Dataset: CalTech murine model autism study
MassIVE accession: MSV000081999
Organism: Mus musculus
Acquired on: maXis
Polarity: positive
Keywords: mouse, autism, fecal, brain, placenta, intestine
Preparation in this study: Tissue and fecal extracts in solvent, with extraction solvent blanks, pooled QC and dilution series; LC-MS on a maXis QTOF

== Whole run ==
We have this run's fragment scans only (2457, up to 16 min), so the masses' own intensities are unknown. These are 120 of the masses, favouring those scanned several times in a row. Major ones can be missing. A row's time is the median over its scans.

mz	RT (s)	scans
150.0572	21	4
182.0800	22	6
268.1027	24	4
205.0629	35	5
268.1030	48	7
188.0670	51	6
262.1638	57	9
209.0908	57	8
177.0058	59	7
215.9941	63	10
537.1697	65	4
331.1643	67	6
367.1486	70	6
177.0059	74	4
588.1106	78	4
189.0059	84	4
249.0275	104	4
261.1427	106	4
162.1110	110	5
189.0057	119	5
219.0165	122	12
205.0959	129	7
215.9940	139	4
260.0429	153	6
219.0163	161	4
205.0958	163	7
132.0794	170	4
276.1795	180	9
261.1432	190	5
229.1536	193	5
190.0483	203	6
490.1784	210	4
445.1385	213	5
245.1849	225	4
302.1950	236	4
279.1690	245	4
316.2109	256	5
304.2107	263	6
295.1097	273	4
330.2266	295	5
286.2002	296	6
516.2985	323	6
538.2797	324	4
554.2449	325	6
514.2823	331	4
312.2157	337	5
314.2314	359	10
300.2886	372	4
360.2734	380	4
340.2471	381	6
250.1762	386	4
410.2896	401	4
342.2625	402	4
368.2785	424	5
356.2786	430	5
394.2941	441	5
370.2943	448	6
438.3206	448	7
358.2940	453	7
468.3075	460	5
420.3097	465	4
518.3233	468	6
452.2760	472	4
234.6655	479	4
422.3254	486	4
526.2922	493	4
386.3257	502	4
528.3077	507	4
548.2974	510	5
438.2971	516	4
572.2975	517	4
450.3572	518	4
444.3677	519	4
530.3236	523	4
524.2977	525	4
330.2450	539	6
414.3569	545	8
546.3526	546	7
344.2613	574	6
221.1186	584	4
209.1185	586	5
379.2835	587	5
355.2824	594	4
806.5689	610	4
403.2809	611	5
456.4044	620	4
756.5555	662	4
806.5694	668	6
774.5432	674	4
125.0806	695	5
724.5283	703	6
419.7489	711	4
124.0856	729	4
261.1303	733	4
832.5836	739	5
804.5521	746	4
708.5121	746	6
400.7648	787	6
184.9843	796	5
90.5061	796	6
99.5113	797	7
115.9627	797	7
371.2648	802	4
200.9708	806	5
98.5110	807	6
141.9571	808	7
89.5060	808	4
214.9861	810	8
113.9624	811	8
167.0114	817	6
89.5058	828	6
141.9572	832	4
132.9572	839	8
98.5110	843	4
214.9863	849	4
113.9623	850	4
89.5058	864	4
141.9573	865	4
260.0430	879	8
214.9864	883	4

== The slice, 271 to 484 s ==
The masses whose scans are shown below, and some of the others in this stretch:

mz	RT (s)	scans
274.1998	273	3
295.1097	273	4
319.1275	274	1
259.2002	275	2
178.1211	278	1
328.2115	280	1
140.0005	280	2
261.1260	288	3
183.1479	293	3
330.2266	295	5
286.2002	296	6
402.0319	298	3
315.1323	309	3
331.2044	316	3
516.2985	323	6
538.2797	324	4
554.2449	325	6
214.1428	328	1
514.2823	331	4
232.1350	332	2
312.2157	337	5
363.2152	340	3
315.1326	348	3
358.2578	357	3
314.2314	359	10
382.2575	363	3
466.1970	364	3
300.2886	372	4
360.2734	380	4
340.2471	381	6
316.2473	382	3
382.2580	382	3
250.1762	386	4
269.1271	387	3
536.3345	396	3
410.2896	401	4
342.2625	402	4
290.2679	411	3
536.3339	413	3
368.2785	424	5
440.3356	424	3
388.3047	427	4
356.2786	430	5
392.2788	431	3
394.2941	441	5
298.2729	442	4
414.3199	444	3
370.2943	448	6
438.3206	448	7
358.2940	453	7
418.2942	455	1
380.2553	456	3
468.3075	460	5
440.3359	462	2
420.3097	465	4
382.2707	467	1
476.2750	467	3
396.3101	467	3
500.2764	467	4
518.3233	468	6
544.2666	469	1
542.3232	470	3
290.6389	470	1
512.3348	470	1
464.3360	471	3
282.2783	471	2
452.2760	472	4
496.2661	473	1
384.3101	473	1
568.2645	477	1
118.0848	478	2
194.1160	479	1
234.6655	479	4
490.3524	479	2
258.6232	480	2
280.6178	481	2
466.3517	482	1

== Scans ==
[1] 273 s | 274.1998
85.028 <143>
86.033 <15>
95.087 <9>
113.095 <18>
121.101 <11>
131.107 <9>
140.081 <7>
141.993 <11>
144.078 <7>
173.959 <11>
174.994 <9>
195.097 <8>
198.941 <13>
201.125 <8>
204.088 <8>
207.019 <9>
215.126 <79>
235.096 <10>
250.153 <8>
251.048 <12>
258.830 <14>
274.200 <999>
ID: Tentative composition C14H28NO4+.
Peak assignments:
- m/z 85.028 C4H5O2+
- m/z 113.095 C7H13O+
- m/z 121.101 C9H13+
- m/z 131.107 C7H15O2+
- m/z 215.126 C11H19O4+ (loss of C3H9N)
- m/z 274.200 C14H28NO4+ (precursor)

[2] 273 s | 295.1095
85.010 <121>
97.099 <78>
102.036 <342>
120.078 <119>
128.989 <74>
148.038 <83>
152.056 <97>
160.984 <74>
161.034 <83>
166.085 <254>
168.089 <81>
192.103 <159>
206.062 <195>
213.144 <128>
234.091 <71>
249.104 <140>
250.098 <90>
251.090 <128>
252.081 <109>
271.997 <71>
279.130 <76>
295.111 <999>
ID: C14H19N2O3S+; most likely C14H18N2O3S as [M+H]+. No structure assigned. This scan alone may not settle the call.
Peak assignments:
- m/z 85.010 C4H5S+
- m/z 102.036 C4H8NS+
- m/z 148.038 C8H6NO2+
- m/z 161.034 C8H5N2O2+
- m/z 166.085 C9H12NO2+
- m/z 206.062 C11H12NOS+ (loss of C3H7NO2)
- m/z 234.091 C13H16NOS+ (loss of CH3NO2)
- m/z 249.104 C13H17N2OS+ (loss of CH2O2)
- m/z 295.111 C14H19N2O3S+ (precursor)

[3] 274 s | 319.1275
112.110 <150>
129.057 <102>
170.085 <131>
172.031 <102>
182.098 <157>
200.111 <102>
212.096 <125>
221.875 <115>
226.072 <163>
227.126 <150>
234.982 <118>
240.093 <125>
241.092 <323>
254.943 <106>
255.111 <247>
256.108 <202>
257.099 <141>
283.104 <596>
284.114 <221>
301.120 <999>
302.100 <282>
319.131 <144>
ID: The ion is C16H19N2O5+. This scan alone may not settle the call.

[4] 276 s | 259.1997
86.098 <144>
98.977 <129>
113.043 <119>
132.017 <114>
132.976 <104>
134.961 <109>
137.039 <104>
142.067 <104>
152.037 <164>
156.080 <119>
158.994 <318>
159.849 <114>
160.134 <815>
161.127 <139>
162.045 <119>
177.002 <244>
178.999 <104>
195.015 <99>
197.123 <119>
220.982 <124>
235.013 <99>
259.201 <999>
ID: Tentative composition C13H27N2O3+. This scan alone may not settle the call.

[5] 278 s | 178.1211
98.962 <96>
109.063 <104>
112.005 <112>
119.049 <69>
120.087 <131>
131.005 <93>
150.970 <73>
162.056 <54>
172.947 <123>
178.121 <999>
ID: The ion is C11H16NO+. This scan alone may not settle the call.

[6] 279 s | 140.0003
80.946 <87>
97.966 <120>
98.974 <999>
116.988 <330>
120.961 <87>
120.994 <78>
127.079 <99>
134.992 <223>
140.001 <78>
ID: Likely inorganic or metal-containing ion.

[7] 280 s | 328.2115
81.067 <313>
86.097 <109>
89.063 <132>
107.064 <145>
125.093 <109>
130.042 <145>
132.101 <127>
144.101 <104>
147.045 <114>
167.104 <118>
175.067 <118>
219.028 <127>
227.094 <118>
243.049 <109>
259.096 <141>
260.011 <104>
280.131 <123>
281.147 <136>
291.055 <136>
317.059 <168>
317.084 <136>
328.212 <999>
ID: Small ions: 86.097 C5H12N+. Commonly read as 86.097 (leucine or isoleucine immonium), though other structures fit.

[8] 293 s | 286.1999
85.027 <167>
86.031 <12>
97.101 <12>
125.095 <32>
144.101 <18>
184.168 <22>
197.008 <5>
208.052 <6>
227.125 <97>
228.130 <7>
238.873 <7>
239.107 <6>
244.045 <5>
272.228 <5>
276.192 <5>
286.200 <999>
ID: Lipid: CAR 8:1 (C15H27NO4, [M+H]+).
Peak assignments:
- m/z 85.027 C4H5O2+
- m/z 97.101 C7H13+
- m/z 125.095 C8H13O+
- m/z 144.101 C7H14NO2+
- m/z 184.168 C11H22NO+
- m/z 227.125 C12H19O4+ (loss of C3H9N)
- m/z 286.200 C15H28NO4+ (precursor)

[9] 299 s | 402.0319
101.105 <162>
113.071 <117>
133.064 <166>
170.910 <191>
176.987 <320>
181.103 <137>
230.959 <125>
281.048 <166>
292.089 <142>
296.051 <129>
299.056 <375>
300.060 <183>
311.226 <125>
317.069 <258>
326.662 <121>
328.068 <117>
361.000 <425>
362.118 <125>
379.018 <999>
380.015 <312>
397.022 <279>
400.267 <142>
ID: Small ions: 113.071 C5H9N2O+, 101.105 C5H13N2+.

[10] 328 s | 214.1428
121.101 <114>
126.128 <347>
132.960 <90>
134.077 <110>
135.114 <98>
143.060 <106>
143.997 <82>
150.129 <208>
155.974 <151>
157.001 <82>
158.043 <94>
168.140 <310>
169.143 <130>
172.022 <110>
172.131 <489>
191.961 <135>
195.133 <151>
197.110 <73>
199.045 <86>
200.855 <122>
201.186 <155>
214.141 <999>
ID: C11H20NO3+; most likely C11H19NO3 as [M+H]+. No structure assigned.

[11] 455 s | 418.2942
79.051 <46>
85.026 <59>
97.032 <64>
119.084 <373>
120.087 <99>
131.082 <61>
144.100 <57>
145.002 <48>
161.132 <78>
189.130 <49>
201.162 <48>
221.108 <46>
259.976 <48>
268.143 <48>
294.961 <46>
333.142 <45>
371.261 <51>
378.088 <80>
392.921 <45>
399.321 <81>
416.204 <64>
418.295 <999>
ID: Tentative composition C25H40NO4+.

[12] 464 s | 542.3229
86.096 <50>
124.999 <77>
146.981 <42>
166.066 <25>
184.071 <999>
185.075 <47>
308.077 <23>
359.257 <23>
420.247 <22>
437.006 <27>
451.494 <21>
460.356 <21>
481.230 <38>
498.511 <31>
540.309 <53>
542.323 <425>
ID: Likely the lipid LPC 20:5 (C28H48NO7P, [M+H]+).
Peak assignments:
- m/z 86.096 C5H12N+
- m/z 124.999 C2H6O4P+
- m/z 184.071 C5H15NO4P+
- m/z 542.323 C28H49NO7P+ (precursor)

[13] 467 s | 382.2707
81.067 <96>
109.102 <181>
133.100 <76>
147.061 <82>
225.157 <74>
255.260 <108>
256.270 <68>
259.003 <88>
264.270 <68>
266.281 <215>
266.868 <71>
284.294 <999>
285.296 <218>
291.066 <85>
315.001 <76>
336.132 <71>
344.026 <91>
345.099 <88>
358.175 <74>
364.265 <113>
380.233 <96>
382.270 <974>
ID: A weak lead: SPBP 18:0;O2, C18H40NO5P, [M+H]+.
Peak assignments:
- m/z 133.100 C10H13+
- m/z 284.294 C18H38NO+ (loss of H3PO4)
- m/z 382.270 C18H41NO5P+ (precursor)

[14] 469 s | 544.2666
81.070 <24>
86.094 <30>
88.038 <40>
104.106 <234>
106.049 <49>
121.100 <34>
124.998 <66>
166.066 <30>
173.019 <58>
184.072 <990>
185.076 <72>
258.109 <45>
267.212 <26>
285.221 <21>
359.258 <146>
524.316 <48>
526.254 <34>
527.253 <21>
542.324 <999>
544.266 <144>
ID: Tentative composition C26H43NO9P+. Class: Glycerophospholipids.
Peak assignments:
- m/z 88.038 C3H6NO2+
- m/z 104.106 C5H14NO+
- m/z 106.049 C3H8NO3+
- m/z 124.998 C2H6O4P+
- m/z 173.019 C3H10O6P+
- m/z 184.072 C5H15NO4P+
- m/z 359.258 C23H35O3+
- m/z 544.266 C26H43NO9P+ (precursor)

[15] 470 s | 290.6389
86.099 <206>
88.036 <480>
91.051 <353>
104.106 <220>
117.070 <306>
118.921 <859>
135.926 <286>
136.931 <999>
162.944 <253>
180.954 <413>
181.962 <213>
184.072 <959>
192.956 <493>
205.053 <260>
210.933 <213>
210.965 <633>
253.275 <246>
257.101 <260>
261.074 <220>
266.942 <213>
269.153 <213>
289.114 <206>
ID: Not annotated.

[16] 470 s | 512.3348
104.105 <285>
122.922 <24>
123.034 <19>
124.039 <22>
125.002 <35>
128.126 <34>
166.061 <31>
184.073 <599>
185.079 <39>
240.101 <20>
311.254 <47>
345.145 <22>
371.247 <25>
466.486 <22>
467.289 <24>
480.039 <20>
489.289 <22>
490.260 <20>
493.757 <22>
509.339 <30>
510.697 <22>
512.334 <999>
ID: A weak lead: LPC 16:0;O, C24H50NO8P, [M+H]+.
Peak assignments:
- m/z 104.105 C5H14NO+
- m/z 166.061 C5H13NO3P+
- m/z 311.254 C19H35O3+
- m/z 512.334 C24H51NO8P+ (precursor)

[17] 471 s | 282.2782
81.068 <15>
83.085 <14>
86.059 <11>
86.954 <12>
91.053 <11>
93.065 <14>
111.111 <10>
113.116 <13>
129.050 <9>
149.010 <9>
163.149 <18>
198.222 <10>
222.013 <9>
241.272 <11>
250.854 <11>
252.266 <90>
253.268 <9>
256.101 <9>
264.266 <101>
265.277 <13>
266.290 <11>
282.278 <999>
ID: The ion is C18H36NO+.
Peak assignments:
- m/z 81.068 C6H9+
- m/z 83.085 C6H11+
- m/z 86.059 C4H8NO+
- m/z 91.053 C7H7+
- m/z 198.222 C13H28N+ (loss of C5H8O)
- m/z 252.266 C17H34N+ (loss of CH2O)
- m/z 264.266 C18H34N+ (loss of H2O)
- m/z 282.278 C18H36NO+ (precursor)

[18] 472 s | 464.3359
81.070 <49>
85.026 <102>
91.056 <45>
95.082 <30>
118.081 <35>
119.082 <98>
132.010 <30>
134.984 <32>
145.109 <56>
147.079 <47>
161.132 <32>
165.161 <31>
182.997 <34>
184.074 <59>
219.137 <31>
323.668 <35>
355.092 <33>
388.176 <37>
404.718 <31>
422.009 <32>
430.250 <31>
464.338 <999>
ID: Small ions: 161.132 C12H17+, 81.070 C6H9+.

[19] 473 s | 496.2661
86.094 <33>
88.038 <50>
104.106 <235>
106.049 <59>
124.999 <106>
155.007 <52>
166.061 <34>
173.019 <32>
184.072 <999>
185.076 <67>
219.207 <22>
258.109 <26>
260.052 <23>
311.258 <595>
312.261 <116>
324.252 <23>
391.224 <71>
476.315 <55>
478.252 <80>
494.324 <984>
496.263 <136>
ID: A weak lead: LPS 16:1, C22H42NO9P, [M+H]+.
Peak assignments:
- m/z 88.038 C3H6NO2+
- m/z 104.106 C5H14NO+
- m/z 106.049 C3H8NO3+
- m/z 124.999 C2H6O4P+
- m/z 184.072 C5H15NO4P+
- m/z 311.258 C19H35O3+
- m/z 391.224 C19H36O6P+
- m/z 478.252 C22H41NO8P+ (loss of H2O)
- m/z 496.263 C22H43NO9P+ (precursor)

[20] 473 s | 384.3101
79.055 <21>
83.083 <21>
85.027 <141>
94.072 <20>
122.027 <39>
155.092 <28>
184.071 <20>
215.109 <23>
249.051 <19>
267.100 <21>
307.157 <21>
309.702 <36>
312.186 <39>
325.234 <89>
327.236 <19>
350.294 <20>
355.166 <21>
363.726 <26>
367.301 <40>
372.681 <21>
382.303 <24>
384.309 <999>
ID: Tentative composition C22H42NO4+.

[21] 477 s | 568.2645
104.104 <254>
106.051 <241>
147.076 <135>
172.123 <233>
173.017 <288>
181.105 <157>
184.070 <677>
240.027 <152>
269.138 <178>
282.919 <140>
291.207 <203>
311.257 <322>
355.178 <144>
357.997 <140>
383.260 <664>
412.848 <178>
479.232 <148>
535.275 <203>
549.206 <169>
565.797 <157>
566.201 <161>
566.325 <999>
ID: The ion is C26H44NNaO9P+. This ion alone may not settle the call.

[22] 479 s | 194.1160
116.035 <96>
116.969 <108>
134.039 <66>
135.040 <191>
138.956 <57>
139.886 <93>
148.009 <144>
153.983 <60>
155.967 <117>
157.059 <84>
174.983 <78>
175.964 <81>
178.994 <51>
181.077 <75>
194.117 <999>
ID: Tentative composition C11H16NO2+. This scan alone may not settle the call.

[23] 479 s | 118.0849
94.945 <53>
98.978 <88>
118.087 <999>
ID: Tentative composition C5H12NO2+. This scan alone may not settle the call.

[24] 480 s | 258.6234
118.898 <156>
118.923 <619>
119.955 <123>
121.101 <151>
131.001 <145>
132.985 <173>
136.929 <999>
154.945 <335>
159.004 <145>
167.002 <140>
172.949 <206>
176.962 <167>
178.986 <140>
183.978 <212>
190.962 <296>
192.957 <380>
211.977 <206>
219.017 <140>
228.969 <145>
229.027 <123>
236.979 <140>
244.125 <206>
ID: Likely inorganic or metal-containing ion. This scan alone may not settle the call.

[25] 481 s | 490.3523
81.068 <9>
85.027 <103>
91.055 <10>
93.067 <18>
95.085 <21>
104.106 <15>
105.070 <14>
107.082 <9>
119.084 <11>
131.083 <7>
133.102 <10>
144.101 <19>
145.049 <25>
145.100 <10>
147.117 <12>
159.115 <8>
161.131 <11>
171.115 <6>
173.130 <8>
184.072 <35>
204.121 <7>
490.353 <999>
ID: Small ions: 171.115 C13H15+, 147.117 C11H15+, 145.100 C11H13+, 105.070 C8H9+, 104.106 C5H14NO+, 95.085 C7H11+.

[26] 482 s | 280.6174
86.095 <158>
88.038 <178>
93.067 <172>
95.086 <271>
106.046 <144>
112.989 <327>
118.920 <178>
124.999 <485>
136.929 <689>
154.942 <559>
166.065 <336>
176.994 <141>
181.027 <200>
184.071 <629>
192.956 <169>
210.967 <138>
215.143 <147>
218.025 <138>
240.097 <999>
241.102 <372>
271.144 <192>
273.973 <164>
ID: Unknown.

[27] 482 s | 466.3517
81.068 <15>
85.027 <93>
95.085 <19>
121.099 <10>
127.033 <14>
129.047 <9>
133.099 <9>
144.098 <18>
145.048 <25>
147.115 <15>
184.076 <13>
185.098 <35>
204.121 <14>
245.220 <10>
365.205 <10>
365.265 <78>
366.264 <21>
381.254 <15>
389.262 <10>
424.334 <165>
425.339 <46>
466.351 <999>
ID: Tentative composition C27H48NO5+.

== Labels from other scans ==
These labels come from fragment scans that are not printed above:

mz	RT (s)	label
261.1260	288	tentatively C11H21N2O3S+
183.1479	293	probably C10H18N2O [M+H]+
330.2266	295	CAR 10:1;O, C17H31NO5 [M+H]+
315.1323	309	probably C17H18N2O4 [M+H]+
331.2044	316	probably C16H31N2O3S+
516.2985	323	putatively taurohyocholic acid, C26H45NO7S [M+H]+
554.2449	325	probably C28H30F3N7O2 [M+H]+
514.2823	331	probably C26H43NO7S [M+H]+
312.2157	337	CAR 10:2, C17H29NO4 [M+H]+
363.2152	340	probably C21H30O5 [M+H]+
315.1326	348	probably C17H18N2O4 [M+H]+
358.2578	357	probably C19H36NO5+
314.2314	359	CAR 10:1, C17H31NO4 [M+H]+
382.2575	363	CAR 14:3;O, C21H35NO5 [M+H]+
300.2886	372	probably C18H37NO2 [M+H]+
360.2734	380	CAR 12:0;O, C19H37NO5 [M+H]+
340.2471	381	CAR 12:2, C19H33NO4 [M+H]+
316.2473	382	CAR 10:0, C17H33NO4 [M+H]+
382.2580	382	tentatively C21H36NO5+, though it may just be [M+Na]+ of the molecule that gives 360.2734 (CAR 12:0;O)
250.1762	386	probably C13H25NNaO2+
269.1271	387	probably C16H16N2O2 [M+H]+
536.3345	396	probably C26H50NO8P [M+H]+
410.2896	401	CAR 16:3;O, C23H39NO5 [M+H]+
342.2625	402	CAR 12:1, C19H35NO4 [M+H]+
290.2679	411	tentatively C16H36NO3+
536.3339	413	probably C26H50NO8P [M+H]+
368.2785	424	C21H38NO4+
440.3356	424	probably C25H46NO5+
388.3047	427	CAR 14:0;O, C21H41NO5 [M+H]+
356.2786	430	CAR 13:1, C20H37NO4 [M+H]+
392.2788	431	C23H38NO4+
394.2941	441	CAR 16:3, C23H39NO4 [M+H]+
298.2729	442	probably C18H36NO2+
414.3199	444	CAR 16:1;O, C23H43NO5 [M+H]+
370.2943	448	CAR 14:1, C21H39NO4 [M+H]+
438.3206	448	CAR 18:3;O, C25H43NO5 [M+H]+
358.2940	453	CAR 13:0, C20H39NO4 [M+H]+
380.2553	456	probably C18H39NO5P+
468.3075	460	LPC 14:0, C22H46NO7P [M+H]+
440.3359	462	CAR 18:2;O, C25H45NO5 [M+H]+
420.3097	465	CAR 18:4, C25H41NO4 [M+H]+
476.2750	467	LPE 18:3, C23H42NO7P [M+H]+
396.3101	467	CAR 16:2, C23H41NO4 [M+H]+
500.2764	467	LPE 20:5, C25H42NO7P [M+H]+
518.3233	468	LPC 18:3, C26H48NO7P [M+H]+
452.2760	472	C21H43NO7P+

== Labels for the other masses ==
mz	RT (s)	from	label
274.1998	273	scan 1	tentatively C14H28NO4+
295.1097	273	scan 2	probably C14H18N2O3S [M+H]+
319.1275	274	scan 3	probably C16H19N2O5+
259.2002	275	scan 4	tentatively C13H27N2O3+
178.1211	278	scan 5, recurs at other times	probably C11H16NO+ (perhaps background, or a peak's tail)
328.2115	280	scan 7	no label
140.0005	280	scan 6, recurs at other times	probably an inorganic or metal-containing ion (perhaps background, or a peak's tail)
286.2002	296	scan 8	CAR 8:1, C15H27NO4 [M+H]+
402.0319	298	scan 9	no label
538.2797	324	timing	probably [M+Na]+ of the molecule that gives 516.2985 (putatively taurohyocholic acid)
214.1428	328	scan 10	probably C11H19NO3 [M+H]+
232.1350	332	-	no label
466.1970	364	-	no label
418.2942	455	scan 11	tentatively C25H40NO4+
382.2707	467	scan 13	tentatively SPBP 18:0;O2, C18H40NO5P [M+H]+
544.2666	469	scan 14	tentatively C26H43NO9P+
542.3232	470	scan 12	likely LPC 20:5, C28H48NO7P [M+H]+
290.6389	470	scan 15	no label
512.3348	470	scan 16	tentatively LPC 16:0;O, C24H50NO8P [M+H]+
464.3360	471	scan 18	no label
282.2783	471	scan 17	C18H36NO+
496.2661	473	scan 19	tentatively LPS 16:1, C22H42NO9P [M+H]+
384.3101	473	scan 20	tentatively C22H42NO4+
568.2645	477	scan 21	probably C26H44NNaO9P+
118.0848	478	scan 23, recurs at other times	tentatively C5H12NO2+ (perhaps background, or a peak's tail)
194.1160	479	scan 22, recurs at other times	tentatively C11H16NO2+ (perhaps background, or a peak's tail)
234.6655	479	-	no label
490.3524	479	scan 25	no label
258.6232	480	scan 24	probably an inorganic or metal-containing ion
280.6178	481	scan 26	no label
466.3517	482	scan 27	tentatively C27H48NO5+

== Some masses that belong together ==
- At 323 s, 2 masses probably come from one molecule, putatively taurohyocholic acid (C26H45NO7S): 516.2985 [M+H]+ and 538.2797 [M+Na]+.